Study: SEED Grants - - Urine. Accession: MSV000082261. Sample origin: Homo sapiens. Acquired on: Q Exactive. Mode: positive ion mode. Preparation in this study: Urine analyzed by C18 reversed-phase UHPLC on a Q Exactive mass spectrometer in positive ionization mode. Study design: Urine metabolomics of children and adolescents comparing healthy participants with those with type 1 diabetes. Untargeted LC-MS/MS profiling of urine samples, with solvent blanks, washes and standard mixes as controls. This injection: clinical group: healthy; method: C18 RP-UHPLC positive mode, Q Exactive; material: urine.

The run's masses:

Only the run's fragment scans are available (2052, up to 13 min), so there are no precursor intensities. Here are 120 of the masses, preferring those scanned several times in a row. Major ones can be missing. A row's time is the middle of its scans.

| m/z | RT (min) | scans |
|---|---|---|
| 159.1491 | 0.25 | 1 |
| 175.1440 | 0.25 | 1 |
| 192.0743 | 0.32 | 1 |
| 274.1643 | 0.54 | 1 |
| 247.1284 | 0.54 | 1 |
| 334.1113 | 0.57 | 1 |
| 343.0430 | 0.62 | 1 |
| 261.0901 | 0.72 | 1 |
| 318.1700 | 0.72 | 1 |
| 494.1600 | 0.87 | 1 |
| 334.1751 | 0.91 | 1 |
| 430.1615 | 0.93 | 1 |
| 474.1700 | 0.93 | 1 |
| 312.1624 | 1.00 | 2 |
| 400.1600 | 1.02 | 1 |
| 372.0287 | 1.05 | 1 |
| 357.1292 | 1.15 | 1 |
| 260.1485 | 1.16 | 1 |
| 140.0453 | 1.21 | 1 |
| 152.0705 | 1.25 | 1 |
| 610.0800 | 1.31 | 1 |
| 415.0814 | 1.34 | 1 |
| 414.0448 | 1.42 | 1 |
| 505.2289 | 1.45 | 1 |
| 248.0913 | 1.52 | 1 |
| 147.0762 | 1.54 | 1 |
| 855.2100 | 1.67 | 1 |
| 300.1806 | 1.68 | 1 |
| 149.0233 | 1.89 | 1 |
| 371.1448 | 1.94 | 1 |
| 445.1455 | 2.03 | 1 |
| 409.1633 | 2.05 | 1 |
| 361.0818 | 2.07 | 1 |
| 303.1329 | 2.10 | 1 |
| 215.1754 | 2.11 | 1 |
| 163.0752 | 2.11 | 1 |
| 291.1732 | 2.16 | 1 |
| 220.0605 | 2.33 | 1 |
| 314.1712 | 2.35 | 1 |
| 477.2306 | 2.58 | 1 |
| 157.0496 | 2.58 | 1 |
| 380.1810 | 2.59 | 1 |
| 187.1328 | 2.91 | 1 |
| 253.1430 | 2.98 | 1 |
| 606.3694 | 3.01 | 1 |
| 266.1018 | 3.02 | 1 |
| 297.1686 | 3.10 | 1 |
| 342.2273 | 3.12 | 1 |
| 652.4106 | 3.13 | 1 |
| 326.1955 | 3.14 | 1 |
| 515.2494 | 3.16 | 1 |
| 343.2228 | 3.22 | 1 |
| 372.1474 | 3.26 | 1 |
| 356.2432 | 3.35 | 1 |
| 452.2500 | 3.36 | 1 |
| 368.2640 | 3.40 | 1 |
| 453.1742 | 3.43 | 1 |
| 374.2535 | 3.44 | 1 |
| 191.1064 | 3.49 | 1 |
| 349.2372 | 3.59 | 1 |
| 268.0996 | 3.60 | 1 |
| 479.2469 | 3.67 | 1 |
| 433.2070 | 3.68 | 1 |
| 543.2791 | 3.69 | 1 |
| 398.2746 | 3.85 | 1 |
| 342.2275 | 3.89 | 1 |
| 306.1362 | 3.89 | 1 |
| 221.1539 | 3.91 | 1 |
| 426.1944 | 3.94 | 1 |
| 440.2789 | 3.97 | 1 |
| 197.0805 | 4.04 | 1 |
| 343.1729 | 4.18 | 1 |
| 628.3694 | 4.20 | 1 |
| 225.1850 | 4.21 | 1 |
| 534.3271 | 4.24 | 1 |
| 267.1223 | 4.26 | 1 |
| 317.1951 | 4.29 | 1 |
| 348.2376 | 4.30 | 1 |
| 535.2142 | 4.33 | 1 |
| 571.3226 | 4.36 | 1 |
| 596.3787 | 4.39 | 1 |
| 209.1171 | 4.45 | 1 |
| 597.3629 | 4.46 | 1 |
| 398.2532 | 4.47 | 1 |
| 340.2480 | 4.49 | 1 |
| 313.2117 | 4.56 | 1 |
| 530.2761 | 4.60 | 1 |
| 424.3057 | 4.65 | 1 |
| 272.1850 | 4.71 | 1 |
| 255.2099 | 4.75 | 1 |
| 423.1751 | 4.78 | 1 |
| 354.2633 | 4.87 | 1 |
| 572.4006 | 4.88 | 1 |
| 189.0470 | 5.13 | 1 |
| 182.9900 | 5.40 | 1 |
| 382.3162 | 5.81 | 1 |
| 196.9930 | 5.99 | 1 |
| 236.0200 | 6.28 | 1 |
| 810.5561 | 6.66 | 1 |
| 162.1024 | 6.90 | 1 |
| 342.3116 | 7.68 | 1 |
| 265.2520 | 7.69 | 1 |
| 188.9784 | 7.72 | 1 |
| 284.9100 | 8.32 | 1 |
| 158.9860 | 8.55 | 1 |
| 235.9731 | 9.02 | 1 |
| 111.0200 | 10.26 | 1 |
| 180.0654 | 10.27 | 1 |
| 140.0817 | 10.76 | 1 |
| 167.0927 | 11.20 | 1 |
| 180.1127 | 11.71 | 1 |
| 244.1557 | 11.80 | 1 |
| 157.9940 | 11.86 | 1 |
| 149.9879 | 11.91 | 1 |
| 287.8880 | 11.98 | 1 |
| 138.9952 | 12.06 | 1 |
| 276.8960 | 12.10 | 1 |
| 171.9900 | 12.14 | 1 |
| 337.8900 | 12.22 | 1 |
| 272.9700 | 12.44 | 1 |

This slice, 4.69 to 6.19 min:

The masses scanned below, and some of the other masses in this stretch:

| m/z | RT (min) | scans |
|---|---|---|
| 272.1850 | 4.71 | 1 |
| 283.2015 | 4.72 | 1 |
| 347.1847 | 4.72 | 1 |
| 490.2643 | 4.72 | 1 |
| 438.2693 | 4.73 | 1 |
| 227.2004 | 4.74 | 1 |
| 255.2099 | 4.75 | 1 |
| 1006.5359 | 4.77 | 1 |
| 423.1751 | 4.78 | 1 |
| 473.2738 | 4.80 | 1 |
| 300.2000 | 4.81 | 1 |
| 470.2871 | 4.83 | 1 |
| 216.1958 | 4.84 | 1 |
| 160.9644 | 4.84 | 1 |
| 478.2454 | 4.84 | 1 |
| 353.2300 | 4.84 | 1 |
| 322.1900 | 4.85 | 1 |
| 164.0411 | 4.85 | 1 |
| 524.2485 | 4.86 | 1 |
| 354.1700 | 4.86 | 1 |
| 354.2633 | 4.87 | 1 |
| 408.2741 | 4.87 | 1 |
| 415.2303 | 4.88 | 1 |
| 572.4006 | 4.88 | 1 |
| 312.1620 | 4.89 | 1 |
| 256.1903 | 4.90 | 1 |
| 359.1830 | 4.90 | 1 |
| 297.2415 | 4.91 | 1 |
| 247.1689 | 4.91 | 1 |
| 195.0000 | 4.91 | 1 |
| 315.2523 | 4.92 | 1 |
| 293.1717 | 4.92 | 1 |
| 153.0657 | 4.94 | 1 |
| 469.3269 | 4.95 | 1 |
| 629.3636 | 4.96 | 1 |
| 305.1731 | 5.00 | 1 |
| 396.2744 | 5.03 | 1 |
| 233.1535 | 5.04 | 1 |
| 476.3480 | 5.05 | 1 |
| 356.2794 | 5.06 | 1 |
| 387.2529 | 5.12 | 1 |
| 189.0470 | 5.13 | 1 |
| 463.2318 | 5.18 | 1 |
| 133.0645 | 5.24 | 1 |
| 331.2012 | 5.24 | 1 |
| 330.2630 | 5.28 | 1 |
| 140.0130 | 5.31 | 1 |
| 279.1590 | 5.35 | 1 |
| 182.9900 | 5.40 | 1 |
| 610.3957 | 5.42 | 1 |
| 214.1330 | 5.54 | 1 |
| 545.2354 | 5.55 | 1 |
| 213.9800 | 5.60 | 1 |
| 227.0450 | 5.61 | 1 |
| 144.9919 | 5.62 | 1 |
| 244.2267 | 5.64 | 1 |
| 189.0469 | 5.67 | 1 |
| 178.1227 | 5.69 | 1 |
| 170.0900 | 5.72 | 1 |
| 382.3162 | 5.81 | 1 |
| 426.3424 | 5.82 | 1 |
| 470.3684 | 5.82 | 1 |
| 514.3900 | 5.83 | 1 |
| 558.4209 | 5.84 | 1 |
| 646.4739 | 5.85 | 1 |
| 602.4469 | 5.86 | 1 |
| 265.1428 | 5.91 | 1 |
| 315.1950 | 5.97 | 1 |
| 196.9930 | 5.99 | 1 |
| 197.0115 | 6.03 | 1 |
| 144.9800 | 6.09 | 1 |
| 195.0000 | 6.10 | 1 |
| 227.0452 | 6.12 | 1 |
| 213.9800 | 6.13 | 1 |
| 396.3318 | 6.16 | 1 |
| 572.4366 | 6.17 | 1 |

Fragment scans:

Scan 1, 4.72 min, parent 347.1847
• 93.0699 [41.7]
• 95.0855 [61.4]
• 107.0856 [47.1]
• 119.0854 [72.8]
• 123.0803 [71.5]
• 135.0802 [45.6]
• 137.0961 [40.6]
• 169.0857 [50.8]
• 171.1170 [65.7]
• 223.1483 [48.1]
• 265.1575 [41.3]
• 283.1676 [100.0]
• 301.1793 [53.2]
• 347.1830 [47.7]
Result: The ion is C20H27O5+. Estimated probability 1.00.
Annotated peaks: 93.0699 C7H9+ | 95.0855 C7H11+ | 107.0856 C8H11+ | 119.0854 C9H11+ | 123.0803 C8H11O+ | 135.0802 C9H11O+ | 137.0961 C9H13O+ | 169.0857 C9H13O3+ | 171.1170 C13H15+ | 223.1483 C17H19+ | 265.1575 C19H21O+ | 301.1793 C19H25O3+ | 347.1830 C20H27O5+ (precursor)

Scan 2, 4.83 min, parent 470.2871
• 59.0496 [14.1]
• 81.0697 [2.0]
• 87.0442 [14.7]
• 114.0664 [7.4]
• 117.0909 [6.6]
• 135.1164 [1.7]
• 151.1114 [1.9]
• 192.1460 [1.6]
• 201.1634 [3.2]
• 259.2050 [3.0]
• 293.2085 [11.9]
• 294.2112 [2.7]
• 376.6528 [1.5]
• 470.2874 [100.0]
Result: C26H41NNaO5+; most likely C26H41NO5 as [M+Na]+. No structure assigned. Estimated probability 0.89. Likely class: Steroids and steroid derivatives. Another ion of the same compound would help confirm this.
Annotated peaks: 59.0496 C3H7O+ | 81.0697 C6H9+ | 87.0442 C4H7O2+ | 117.0909 C6H13O2+ | 135.1164 C10H15+ | 151.1114 C10H15O+ | 201.1634 C15H21+ | 259.2050 C18H27O+ | 293.2085 C16H30NaO3+ | 470.2874 C26H41NNaO5+ (precursor)

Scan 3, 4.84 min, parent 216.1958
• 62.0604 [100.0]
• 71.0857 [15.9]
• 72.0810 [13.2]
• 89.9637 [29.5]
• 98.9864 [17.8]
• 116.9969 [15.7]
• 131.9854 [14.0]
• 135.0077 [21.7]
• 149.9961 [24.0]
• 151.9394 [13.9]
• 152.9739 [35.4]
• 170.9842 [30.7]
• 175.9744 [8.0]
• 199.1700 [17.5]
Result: C12H26NO2+; most likely C12H25NO2 as [M+H]+. No structure assigned. Much of the strong signal is not assigned to this ion.

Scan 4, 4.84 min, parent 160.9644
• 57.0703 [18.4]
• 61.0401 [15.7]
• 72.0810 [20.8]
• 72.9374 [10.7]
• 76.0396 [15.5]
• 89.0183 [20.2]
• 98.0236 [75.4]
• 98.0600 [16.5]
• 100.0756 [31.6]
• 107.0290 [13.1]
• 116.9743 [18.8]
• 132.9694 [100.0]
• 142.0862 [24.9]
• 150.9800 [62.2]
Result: Losses from the precursor: CO to 132.9694, CO2 to 116.9743.

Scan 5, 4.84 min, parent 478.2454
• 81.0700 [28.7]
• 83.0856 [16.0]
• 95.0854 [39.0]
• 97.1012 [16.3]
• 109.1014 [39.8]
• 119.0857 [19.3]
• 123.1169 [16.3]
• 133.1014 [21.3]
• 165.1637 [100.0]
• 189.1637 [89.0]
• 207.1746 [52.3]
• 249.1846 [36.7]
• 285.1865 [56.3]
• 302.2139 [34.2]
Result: Losses from the precursor: C6H8O6 to 302.2139. By mass alone: 165.1637 C12H21+, 133.1014 C10H13+, 123.1169 C9H15+, 119.0857 C9H11+, 109.1014 C8H13+, 97.1012 C7H13+, 95.0854 C7H11+, 83.0856 C6H11+, 81.0700 C6H9+.

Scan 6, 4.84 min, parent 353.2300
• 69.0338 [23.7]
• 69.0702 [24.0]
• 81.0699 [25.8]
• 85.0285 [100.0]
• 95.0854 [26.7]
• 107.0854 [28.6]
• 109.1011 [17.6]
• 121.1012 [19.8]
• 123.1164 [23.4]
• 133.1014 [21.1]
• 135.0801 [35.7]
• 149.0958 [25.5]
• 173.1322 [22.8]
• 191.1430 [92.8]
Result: C20H33O5+; most likely C20H32O5 as [M+H]+. No structure assigned. A better scan would help confirm this. Estimated probability 0.70.
Annotated peaks: 69.0338 C4H5O+ | 69.0702 C5H9+ | 81.0699 C6H9+ | 85.0285 C4H5O2+ | 95.0854 C7H11+ | 107.0854 C8H11+ | 109.1011 C8H13+ | 121.1012 C9H13+ | 123.1164 C9H15+ | 133.1014 C10H13+ | 135.0801 C9H11O+ | 149.0958 C10H13O+ | 173.1322 C13H17+ | 191.1430 C13H19O+

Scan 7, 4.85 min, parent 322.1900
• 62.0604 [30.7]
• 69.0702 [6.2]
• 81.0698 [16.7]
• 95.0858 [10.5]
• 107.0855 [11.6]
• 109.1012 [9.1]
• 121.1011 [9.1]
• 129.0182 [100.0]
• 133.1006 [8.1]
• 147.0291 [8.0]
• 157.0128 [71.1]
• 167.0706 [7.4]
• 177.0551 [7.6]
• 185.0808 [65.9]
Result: By mass alone: 133.1006 C10H13+, 121.1011 C9H13+, 109.1012 C8H13+, 107.0855 C8H11+, 95.0858 C7H11+, 81.0698 C6H9+, 69.0702 C5H9+, 62.0604 C2H8NO+.

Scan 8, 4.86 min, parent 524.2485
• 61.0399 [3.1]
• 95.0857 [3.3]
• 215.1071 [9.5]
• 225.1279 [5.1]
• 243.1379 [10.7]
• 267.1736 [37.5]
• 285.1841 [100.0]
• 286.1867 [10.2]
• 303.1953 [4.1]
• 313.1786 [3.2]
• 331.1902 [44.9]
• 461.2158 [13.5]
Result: C26H38NO10+; most likely C26H34O10 as [M+NH4]+. No structure assigned. Estimated probability 0.88.
Annotated peaks: 215.1071 C14H15O2+ | 225.1279 C16H17O+ | 243.1379 C16H19O2+ | 267.1736 C19H23O+ | 285.1841 C19H25O2+ | 303.1953 C19H27O3+ | 331.1902 C20H27O4+ | 461.2158 C25H33O8+

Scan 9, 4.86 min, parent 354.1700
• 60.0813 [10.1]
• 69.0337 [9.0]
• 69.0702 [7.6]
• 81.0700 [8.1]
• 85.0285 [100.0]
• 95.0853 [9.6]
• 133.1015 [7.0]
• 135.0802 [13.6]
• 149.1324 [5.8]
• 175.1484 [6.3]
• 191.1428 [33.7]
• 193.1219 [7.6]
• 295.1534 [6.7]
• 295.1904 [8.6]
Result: Formula candidates: C21H24NO4+ 0.84. If C21H24NO4+: peaks explained: 193.1219 C12H17O2+, 191.1428 C13H19O+, 175.1484 C13H19+, 149.1324 C11H17+, 135.0802 C9H11O+, 133.1015 C10H13+, 95.0853 C7H11+, 85.0285 C4H5O2+, 81.0700 C6H9+, 69.0702 C5H9+, 69.0337 C4H5O+, 60.0813 C3H10N+.

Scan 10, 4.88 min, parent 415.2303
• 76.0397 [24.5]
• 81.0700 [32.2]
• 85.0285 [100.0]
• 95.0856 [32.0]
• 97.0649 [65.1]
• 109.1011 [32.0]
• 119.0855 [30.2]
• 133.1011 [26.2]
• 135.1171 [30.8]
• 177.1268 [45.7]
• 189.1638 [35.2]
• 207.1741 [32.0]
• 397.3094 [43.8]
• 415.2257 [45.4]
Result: Best ion formula, uncertain: C21H35O8+. A better scan would help confirm this. Estimated probability 0.60.
Annotated peaks: 81.0700 C6H9+ | 85.0285 C4H5O2+ | 95.0856 C7H11+ | 97.0649 C6H9O+ | 109.1011 C8H13+ | 119.0855 C9H11+ | 133.1011 C10H13+ | 135.1171 C10H15+ | 177.1268 C12H17O+ | 189.1638 C14H21+ | 207.1741 C14H23O+

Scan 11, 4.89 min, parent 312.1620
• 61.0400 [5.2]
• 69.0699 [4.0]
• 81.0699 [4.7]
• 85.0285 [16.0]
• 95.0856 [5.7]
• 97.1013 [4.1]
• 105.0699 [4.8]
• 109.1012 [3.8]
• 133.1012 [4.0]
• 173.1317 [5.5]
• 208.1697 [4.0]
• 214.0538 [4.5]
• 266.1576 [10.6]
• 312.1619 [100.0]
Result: Best ion formula, uncertain: C16H26NO3S+. Estimated probability 0.80.
Annotated peaks: 69.0699 C5H9+ | 81.0699 C6H9+ | 85.0285 C4H5O2+ | 95.0856 C7H11+ | 97.1013 C7H13+ | 105.0699 C8H9+ | 109.1012 C8H13+ | 133.1012 C10H13+ | 173.1317 C13H17+ | 208.1697 C13H22NO+ | 214.0538 C9H12NO3S+ | 266.1576 C15H24NOS+ | 312.1619 C16H26NO3S+ (precursor)

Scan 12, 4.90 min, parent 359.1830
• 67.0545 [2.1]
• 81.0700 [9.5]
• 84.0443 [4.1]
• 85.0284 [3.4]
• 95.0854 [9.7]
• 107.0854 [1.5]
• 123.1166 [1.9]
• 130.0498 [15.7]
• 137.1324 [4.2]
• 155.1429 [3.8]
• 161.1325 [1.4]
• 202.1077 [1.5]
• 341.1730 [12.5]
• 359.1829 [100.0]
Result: C19H28NaO5+; most likely C19H28O5 as [M+Na]+. No structure assigned. Estimated probability 0.74.
Annotated peaks: 67.0545 C5H7+ | 81.0700 C6H9+ | 85.0284 C4H5O2+ | 95.0854 C7H11+ | 107.0854 C8H11+ | 123.1166 C9H15+ | 137.1324 C10H17+ | 155.1429 C10H19O+ | 161.1325 C12H17+ | 341.1730 C19H26NaO4+ | 359.1829 C19H28NaO5+ (precursor)

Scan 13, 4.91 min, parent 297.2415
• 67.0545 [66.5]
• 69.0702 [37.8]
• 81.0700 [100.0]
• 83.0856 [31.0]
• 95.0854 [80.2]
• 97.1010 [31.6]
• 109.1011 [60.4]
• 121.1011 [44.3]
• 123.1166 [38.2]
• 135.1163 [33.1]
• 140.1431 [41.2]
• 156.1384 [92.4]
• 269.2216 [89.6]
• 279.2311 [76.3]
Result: Best ion formula, uncertain: C18H33O3+. Estimated probability 0.86.
Annotated peaks: 67.0545 C5H7+ | 69.0702 C5H9+ | 81.0700 C6H9+ | 83.0856 C6H11+ | 95.0854 C7H11+ | 97.1010 C7H13+ | 109.1011 C8H13+ | 121.1011 C9H13+ | 123.1166 C9H15+ | 135.1163 C10H15+ | 279.2311 C18H31O2+

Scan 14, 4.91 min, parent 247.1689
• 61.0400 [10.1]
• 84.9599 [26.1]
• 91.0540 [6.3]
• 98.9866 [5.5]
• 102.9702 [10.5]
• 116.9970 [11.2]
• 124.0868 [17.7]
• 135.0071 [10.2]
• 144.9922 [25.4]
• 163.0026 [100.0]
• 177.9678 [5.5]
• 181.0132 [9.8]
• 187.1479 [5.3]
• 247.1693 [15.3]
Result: The ion is C16H23O2+. A better scan would help confirm this. Much of the strong signal is not assigned to this ion.

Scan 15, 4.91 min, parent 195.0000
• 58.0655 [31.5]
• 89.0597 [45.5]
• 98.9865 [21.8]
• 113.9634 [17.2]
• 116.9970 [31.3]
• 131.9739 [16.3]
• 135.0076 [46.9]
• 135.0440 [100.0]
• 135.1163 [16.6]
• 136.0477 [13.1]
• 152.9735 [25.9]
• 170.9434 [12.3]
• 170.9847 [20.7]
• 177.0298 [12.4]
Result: Unknown.

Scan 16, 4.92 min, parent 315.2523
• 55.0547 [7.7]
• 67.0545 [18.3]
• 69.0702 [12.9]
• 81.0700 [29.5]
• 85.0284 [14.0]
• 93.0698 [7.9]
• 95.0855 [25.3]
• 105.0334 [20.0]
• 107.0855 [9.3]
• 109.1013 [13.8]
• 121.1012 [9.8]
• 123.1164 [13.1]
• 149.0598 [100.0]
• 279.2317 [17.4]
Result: Best ion formula, uncertain: C18H35O4+. Estimated probability 0.83.
Annotated peaks: 55.0547 C4H7+ | 67.0545 C5H7+ | 69.0702 C5H9+ | 81.0700 C6H9+ | 85.0284 C4H5O2+ | 93.0698 C7H9+ | 95.0855 C7H11+ | 105.0334 C7H5O+ | 107.0855 C8H11+ | 109.1013 C8H13+ | 121.1012 C9H13+ | 123.1164 C9H15+ | 279.2317 C18H31O2+

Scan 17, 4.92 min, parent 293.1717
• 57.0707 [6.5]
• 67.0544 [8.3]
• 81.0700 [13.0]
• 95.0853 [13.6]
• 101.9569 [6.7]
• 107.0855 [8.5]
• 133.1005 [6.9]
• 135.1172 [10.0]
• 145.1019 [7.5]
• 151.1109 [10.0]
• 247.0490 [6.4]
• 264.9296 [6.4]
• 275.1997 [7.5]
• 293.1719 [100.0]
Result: Tentatively the lipid FA 15:2;O2 (C15H26O4, [M+Na]+). Another ion of the same compound would help confirm this. Estimated probability 0.64.
Annotated peaks: 57.0707 C4H9+ | 67.0544 C5H7+ | 81.0700 C6H9+ | 95.0853 C7H11+ | 107.0855 C8H11+ | 133.1005 C10H13+ | 135.1172 C10H15+ | 145.1019 C11H13+ | 151.1109 C10H15O+ | 293.1719 C15H26NaO4+ (precursor)

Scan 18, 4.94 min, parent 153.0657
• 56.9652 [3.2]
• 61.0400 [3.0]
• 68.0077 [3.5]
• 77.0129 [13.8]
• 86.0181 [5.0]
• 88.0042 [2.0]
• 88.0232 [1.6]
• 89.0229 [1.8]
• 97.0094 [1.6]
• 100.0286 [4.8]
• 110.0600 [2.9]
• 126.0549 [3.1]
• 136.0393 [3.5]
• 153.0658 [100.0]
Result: Likely N1-Methyl-2-pyridone-5-carboxamide, Cn1cc(C(N)=O)ccc1=O (C7H8N2O2, [M+H]+). Estimated probability 0.86.
Annotated peaks: 77.0129 C4HN2+ | 110.0600 C6H8NO+ | 126.0549 C6H8NO2+ | 136.0393 C7H6NO2+ | 153.0658 C7H9N2O2+ (precursor)
Candidates for C7H8N2O2 [M+H]+, with the chance of each: N1-Methyl-2-pyridone-5-carboxamide, Cn1cc(C(N)=O)ccc1=O (86%) | other (14%)

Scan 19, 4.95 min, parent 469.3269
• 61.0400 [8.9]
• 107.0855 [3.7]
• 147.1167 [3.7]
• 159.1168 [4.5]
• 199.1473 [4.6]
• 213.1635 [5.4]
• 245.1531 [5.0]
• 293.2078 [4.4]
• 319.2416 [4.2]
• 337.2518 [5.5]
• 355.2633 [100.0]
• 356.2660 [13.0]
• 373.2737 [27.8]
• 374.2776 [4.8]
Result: C25H45N2O6+; most likely C25H41NO6 as [M+NH4]+. No structure assigned. Estimated probability 0.85.
Annotated peaks: 159.1168 C12H15+ | 199.1473 C15H19+ | 213.1635 C16H21+ | 245.1531 C16H21O2+ | 293.2078 C13H29N2O5+ | 319.2416 C24H31+ | 337.2518 C24H33O+ | 355.2633 C24H35O2+ | 373.2737 C24H37O3+
Candidates for C25H41NO6 [M+NH4]+, with the chance of each: CC(CCC(=O)O)C1CCC2C3C(O)CC4CC(OC(N)=O)CCC4(C)C3CC(O)C12C (in silico) (22%) | other (78%)

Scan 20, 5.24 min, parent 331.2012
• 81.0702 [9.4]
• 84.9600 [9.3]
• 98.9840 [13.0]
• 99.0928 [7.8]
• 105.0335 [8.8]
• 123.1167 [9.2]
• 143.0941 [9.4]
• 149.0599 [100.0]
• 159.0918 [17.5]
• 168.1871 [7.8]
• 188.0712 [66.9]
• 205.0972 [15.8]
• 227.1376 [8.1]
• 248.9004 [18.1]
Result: C19H27N2O3+; most likely C19H26N2O3 as [M+H]+. No structure assigned. Estimated probability 0.73.
Annotated peaks: 81.0702 C6H9+ | 105.0335 C7H5O+ | 123.1167 C9H15+ | 149.0599 C9H9O2+ | 159.0918 C10H11N2+ | 188.0712 C11H10NO2+ | 205.0972 C11H13N2O2+

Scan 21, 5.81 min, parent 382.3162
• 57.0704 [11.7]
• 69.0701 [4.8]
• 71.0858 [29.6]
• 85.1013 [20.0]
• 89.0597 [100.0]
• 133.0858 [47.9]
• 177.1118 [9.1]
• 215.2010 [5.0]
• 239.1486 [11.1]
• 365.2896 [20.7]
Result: [M+NH4]+ of C19H40O6; a weak lead is 3,6,9,12,15-Pentaoxatetracosan-1-ol, CCCCCCCCCOCCOCCOCCOCCOCCO or something close to it. Estimated probability 0.51.
Annotated peaks: 57.0704 C4H9+ | 69.0701 C5H9+ | 71.0858 C5H11+ | 85.1013 C6H13+ | 89.0597 C4H9O2+ | 133.0858 C6H13O3+ | 177.1118 C8H17O4+ | 239.1486 C10H23O6+ | 365.2896 C19H41O6+
Candidates for C19H40O6 [M+NH4]+, with the chance of each: 3,6,9,12,15-Pentaoxatetracosan-1-ol, CCCCCCCCCOCCOCCOCCOCCOCCO (37%) | CCC(C)CCCCCOCCOCCOCCOCCOCCO (7%) | CCCCCCC(C)COCCOCCOCCOCCOCCO (7%) | CCCC(C)CCCCOCCOCCOCCOCCOCCO (5%) | CCCCCC(C)CCOCCOCCOCCOCCOCCO (5%) | other (39%)

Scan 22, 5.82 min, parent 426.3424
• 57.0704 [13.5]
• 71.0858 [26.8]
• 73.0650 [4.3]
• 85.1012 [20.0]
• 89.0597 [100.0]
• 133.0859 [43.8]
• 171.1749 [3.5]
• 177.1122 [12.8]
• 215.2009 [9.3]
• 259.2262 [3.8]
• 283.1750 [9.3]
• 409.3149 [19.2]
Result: [M+NH4]+ of C21H44O7; a weak lead is CCCCCCCCCOCCOCCOCCOCCOCCOCCO or something close to it. Estimated probability 0.51.
Annotated peaks: 57.0704 C4H9+ | 71.0858 C5H11+ | 73.0650 C4H9O+ | 85.1012 C6H13+ | 89.0597 C4H9O2+ | 133.0859 C6H13O3+ | 177.1122 C8H17O4+ | 215.2009 C13H27O2+ | 283.1750 C12H27O7+ | 409.3149 C21H45O7+
Candidates for C21H44O7 [M+NH4]+, with the chance of each: CCCCCCCCCOCCOCCOCCOCCOCCOCCO (37%) | CC(C)CCCCCCOCCOCCOCCOCCOCCOCCO (in silico) (4%) | other (59%)

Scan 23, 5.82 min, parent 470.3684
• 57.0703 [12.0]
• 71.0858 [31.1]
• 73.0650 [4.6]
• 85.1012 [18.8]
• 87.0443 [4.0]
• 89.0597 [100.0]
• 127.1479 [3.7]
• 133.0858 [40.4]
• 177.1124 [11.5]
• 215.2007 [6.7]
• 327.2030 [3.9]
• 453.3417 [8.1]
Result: [M+NH4]+ of C23H48O8; a weak lead is CCCCCCCCCOCCOCCOCCOCCOCCOCCOCCO or something close to it. Estimated probability 0.52.
Annotated peaks: 57.0703 C4H9+ | 71.0858 C5H11+ | 73.0650 C4H9O+ | 85.1012 C6H13+ | 87.0443 C4H7O2+ | 89.0597 C4H9O2+ | 133.0858 C6H13O3+ | 177.1124 C8H17O4+ | 215.2007 C13H27O2+ | 453.3417 C23H49O8+
Candidates for C23H48O8 [M+NH4]+, with the chance of each: CCCCCCCCCOCCOCCOCCOCCOCCOCCOCCO (41%) | CCC(C)CCCCCOCCOCCOCCOCCOCCOCCOCCO (in silico) (3%) | CC(C)CCCCCCOCCOCCOCCOCCOCCOCCOCCO (in silico) (3%) | other (53%)

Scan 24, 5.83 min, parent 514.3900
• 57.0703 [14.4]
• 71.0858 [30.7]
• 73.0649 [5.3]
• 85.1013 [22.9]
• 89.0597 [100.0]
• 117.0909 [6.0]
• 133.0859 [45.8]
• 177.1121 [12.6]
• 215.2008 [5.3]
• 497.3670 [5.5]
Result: By mass alone: 133.0859 C6H13O3+, 117.0909 C6H13O2+, 89.0597 C4H9O2+, 85.1013 C6H13+, 73.0649 C4H9O+, 71.0858 C5H11+, 57.0703 C4H9+. Often a marker: 133.0859 (polyethylene glycol unit), 89.0597 (polyethylene glycol unit); isomers are possible.

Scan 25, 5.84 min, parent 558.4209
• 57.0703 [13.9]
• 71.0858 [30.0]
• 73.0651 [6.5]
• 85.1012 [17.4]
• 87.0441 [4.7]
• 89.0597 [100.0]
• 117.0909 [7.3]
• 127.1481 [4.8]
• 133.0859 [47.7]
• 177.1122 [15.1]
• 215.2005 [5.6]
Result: [M+NH4]+ of C27H56O10; best candidate, uncertain: CCCCCCCCCOCCOCCOCCOCCOCCOCCOCCOCCOCCO. Estimated probability 0.54.
Annotated peaks: 57.0703 C4H9+ | 71.0858 C5H11+ | 73.0651 C4H9O+ | 85.1012 C6H13+ | 87.0441 C4H7O2+ | 89.0597 C4H9O2+ | 117.0909 C6H13O2+ | 127.1481 C9H19+ | 133.0859 C6H13O3+ | 177.1122 C8H17O4+ | 215.2005 C13H27O2+
Candidates for C27H56O10 [M+NH4]+, with the chance of each: CCCCCCCCCOCCOCCOCCOCCOCCOCCOCCOCCOCCO (54%) | other (46%)

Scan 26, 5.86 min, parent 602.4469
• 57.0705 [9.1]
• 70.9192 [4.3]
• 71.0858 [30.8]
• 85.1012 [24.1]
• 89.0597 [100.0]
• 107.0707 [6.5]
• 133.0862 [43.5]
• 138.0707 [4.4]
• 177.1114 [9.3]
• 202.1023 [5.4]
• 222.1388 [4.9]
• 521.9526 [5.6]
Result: [M+NH4]+ of C29H60O11; best candidate, uncertain: CCCCCCCCCOCCOCCOCCOCCOCCOCCOCCOCCOCCOCCO. Estimated probability 0.58.
Annotated peaks: 57.0705 C4H9+ | 71.0858 C5H11+ | 85.1012 C6H13+ | 89.0597 C4H9O2+ | 107.0707 C4H11O3+ | 133.0862 C6H13O3+ | 177.1114 C8H17O4+
Candidates for C29H60O11 [M+NH4]+, with the chance of each: CCCCCCCCCOCCOCCOCCOCCOCCOCCOCCOCCOCCOCCO (58%) | other (42%)

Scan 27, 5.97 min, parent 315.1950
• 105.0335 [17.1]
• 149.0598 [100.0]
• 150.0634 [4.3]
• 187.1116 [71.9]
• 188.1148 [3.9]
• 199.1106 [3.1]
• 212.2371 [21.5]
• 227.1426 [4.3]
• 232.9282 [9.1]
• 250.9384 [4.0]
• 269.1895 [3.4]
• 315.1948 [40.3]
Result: [M+H]+ of C20H26O3; probably CC(C)c1ccc2c(c1)C(=O)CC1C(C)(C(=O)O)CCCC21C or a near isomer. Estimated probability 0.71.
Annotated peaks: 105.0335 C7H5O+ | 149.0598 C9H9O2+ | 187.1116 C13H15O+ | 227.1426 C16H19O+ | 315.1948 C20H27O3+ (precursor)
Candidates for C20H26O3 [M+H]+, with the chance of each: CC(C)c1ccc2c(c1)C(=O)CC1C(C)(C(=O)O)CCCC21C (33%) | CC(C)c1ccc2c(c1)CC(=O)C1C(C)(C(=O)O)CCCC21C (5%) | CC(C)c1ccc2c(c1)C(=O)CC1(C)C(C(=O)O)CCCC21C (4%) | CC(C)c1ccc2c(c1)C(=O)CC1C(C)(OC=O)CCCC21C (3%) | other (55%)

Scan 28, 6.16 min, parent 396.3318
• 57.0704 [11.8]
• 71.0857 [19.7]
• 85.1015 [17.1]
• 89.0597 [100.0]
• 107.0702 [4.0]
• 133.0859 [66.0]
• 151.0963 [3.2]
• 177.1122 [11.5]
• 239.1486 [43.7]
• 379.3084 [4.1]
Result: [M+NH4]+ of C20H42O6; a weak lead is 2-[2-[2-[2-(2-decoxyethoxy)ethoxy]ethoxy]ethoxy]ethanol, CCCCCCCCCCOCCOCCOCCOCCOCCO or something close to it. Estimated probability 0.51.
Annotated peaks: 57.0704 C4H9+ | 71.0857 C5H11+ | 85.1015 C6H13+ | 89.0597 C4H9O2+ | 133.0859 C6H13O3+ | 177.1122 C8H17O4+ | 239.1486 C10H23O6+

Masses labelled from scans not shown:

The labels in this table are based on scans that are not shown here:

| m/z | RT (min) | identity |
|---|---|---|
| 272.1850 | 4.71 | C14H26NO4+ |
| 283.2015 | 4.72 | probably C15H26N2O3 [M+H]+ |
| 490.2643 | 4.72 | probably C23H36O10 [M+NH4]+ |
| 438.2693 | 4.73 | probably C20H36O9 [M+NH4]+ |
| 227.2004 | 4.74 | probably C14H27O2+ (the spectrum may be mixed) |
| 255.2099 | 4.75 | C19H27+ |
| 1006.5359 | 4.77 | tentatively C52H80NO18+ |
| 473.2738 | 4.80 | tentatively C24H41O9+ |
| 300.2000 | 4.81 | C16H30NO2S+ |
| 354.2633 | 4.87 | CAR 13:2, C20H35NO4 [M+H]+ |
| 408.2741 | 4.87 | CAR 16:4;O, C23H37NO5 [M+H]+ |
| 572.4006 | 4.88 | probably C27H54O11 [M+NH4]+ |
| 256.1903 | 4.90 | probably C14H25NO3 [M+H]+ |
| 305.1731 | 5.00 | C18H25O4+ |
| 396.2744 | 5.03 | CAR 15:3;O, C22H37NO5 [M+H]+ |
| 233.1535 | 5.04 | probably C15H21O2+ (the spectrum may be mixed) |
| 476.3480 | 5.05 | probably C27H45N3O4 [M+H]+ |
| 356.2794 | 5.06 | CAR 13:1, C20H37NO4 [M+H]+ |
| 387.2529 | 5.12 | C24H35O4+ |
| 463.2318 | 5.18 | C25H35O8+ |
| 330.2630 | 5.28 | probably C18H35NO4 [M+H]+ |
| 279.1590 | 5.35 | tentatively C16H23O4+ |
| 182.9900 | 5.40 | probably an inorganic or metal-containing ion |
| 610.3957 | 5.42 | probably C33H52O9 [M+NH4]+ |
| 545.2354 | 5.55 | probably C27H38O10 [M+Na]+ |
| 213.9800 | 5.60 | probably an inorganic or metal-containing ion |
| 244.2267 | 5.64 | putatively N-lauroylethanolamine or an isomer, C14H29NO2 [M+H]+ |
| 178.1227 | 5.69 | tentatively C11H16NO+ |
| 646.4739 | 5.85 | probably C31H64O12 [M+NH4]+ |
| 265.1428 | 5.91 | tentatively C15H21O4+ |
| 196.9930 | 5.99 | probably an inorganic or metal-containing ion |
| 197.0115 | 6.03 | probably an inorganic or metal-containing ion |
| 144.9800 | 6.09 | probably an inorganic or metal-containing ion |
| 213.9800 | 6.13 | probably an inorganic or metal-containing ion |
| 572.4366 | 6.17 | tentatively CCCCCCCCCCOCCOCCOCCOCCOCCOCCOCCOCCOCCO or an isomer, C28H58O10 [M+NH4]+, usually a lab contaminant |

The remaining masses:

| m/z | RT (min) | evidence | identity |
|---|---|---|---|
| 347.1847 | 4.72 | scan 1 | C20H27O5+ |
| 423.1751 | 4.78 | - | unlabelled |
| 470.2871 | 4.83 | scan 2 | probably C26H41NO5 [M+Na]+ |
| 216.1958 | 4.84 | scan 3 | probably C12H25NO2 [M+H]+ (the spectrum may be mixed) |
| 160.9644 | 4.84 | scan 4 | unlabelled |
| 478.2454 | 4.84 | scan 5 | unlabelled |
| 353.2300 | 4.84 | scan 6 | probably C20H32O5 [M+H]+ |
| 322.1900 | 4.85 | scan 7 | unlabelled |
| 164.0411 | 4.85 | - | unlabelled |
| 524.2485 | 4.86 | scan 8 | probably C26H34O10 [M+NH4]+ |
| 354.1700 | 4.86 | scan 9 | unlabelled |
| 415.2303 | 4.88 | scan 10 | tentatively C21H35O8+ |
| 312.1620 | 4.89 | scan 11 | tentatively C16H26NO3S+ |
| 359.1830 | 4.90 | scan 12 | probably C19H28O5 [M+Na]+ |
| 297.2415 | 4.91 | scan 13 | tentatively C18H33O3+ |
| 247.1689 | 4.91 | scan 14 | probably C16H23O2+ (the spectrum may be mixed) |
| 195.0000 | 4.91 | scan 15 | unlabelled |
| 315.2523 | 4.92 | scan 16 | tentatively C18H35O4+ |
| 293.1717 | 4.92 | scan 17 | tentatively FA 15:2;O2, C15H26O4 [M+Na]+ |
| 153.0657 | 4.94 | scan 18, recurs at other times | likely N1-Methyl-2-pyridone-5-carboxamide, C7H8N2O2 [M+H]+ (perhaps background, or a peak's tail) |
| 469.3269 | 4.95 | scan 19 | probably C25H41NO6 [M+NH4]+ |
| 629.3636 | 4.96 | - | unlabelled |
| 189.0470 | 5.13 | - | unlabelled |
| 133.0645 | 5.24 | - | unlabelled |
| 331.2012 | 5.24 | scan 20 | probably C19H26N2O3 [M+H]+ |
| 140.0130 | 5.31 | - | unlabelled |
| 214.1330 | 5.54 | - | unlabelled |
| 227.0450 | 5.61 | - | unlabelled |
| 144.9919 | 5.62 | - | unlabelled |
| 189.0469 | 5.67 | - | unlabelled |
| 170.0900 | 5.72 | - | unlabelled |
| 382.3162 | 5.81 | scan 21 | tentatively 3,6,9,12,15-Pentaoxatetracosan-1-ol or an isomer, C19H40O6 [M+NH4]+, usually a lab contaminant |
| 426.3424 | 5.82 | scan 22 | tentatively CCCCCCCCCOCCOCCOCCOCCOCCOCCO or an isomer, C21H44O7 [M+NH4]+, usually a lab contaminant |
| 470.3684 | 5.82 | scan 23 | tentatively CCCCCCCCCOCCOCCOCCOCCOCCOCCOCCO or an isomer, C23H48O8 [M+NH4]+, usually a lab contaminant |
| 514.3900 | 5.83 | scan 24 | unlabelled |
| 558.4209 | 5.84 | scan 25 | tentatively CCCCCCCCCOCCOCCOCCOCCOCCOCCOCCOCCOCCO, C27H56O10 [M+NH4]+, usually a lab contaminant |
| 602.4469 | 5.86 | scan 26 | tentatively CCCCCCCCCOCCOCCOCCOCCOCCOCCOCCOCCOCCOCCO, C29H60O11 [M+NH4]+, usually a lab contaminant |
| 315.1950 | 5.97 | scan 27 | likely CC(C)c1ccc2c(c1)C(=O)CC1C(C)(C(=O)O)CCCC21C or an isomer, C20H26O3 [M+H]+ |
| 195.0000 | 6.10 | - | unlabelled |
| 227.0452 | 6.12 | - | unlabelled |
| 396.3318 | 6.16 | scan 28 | tentatively 2-[2-[2-[2-(2-decoxyethoxy)ethoxy]ethoxy]ethoxy]ethanol or an isomer, C20H42O6 [M+NH4]+, usually a lab contaminant |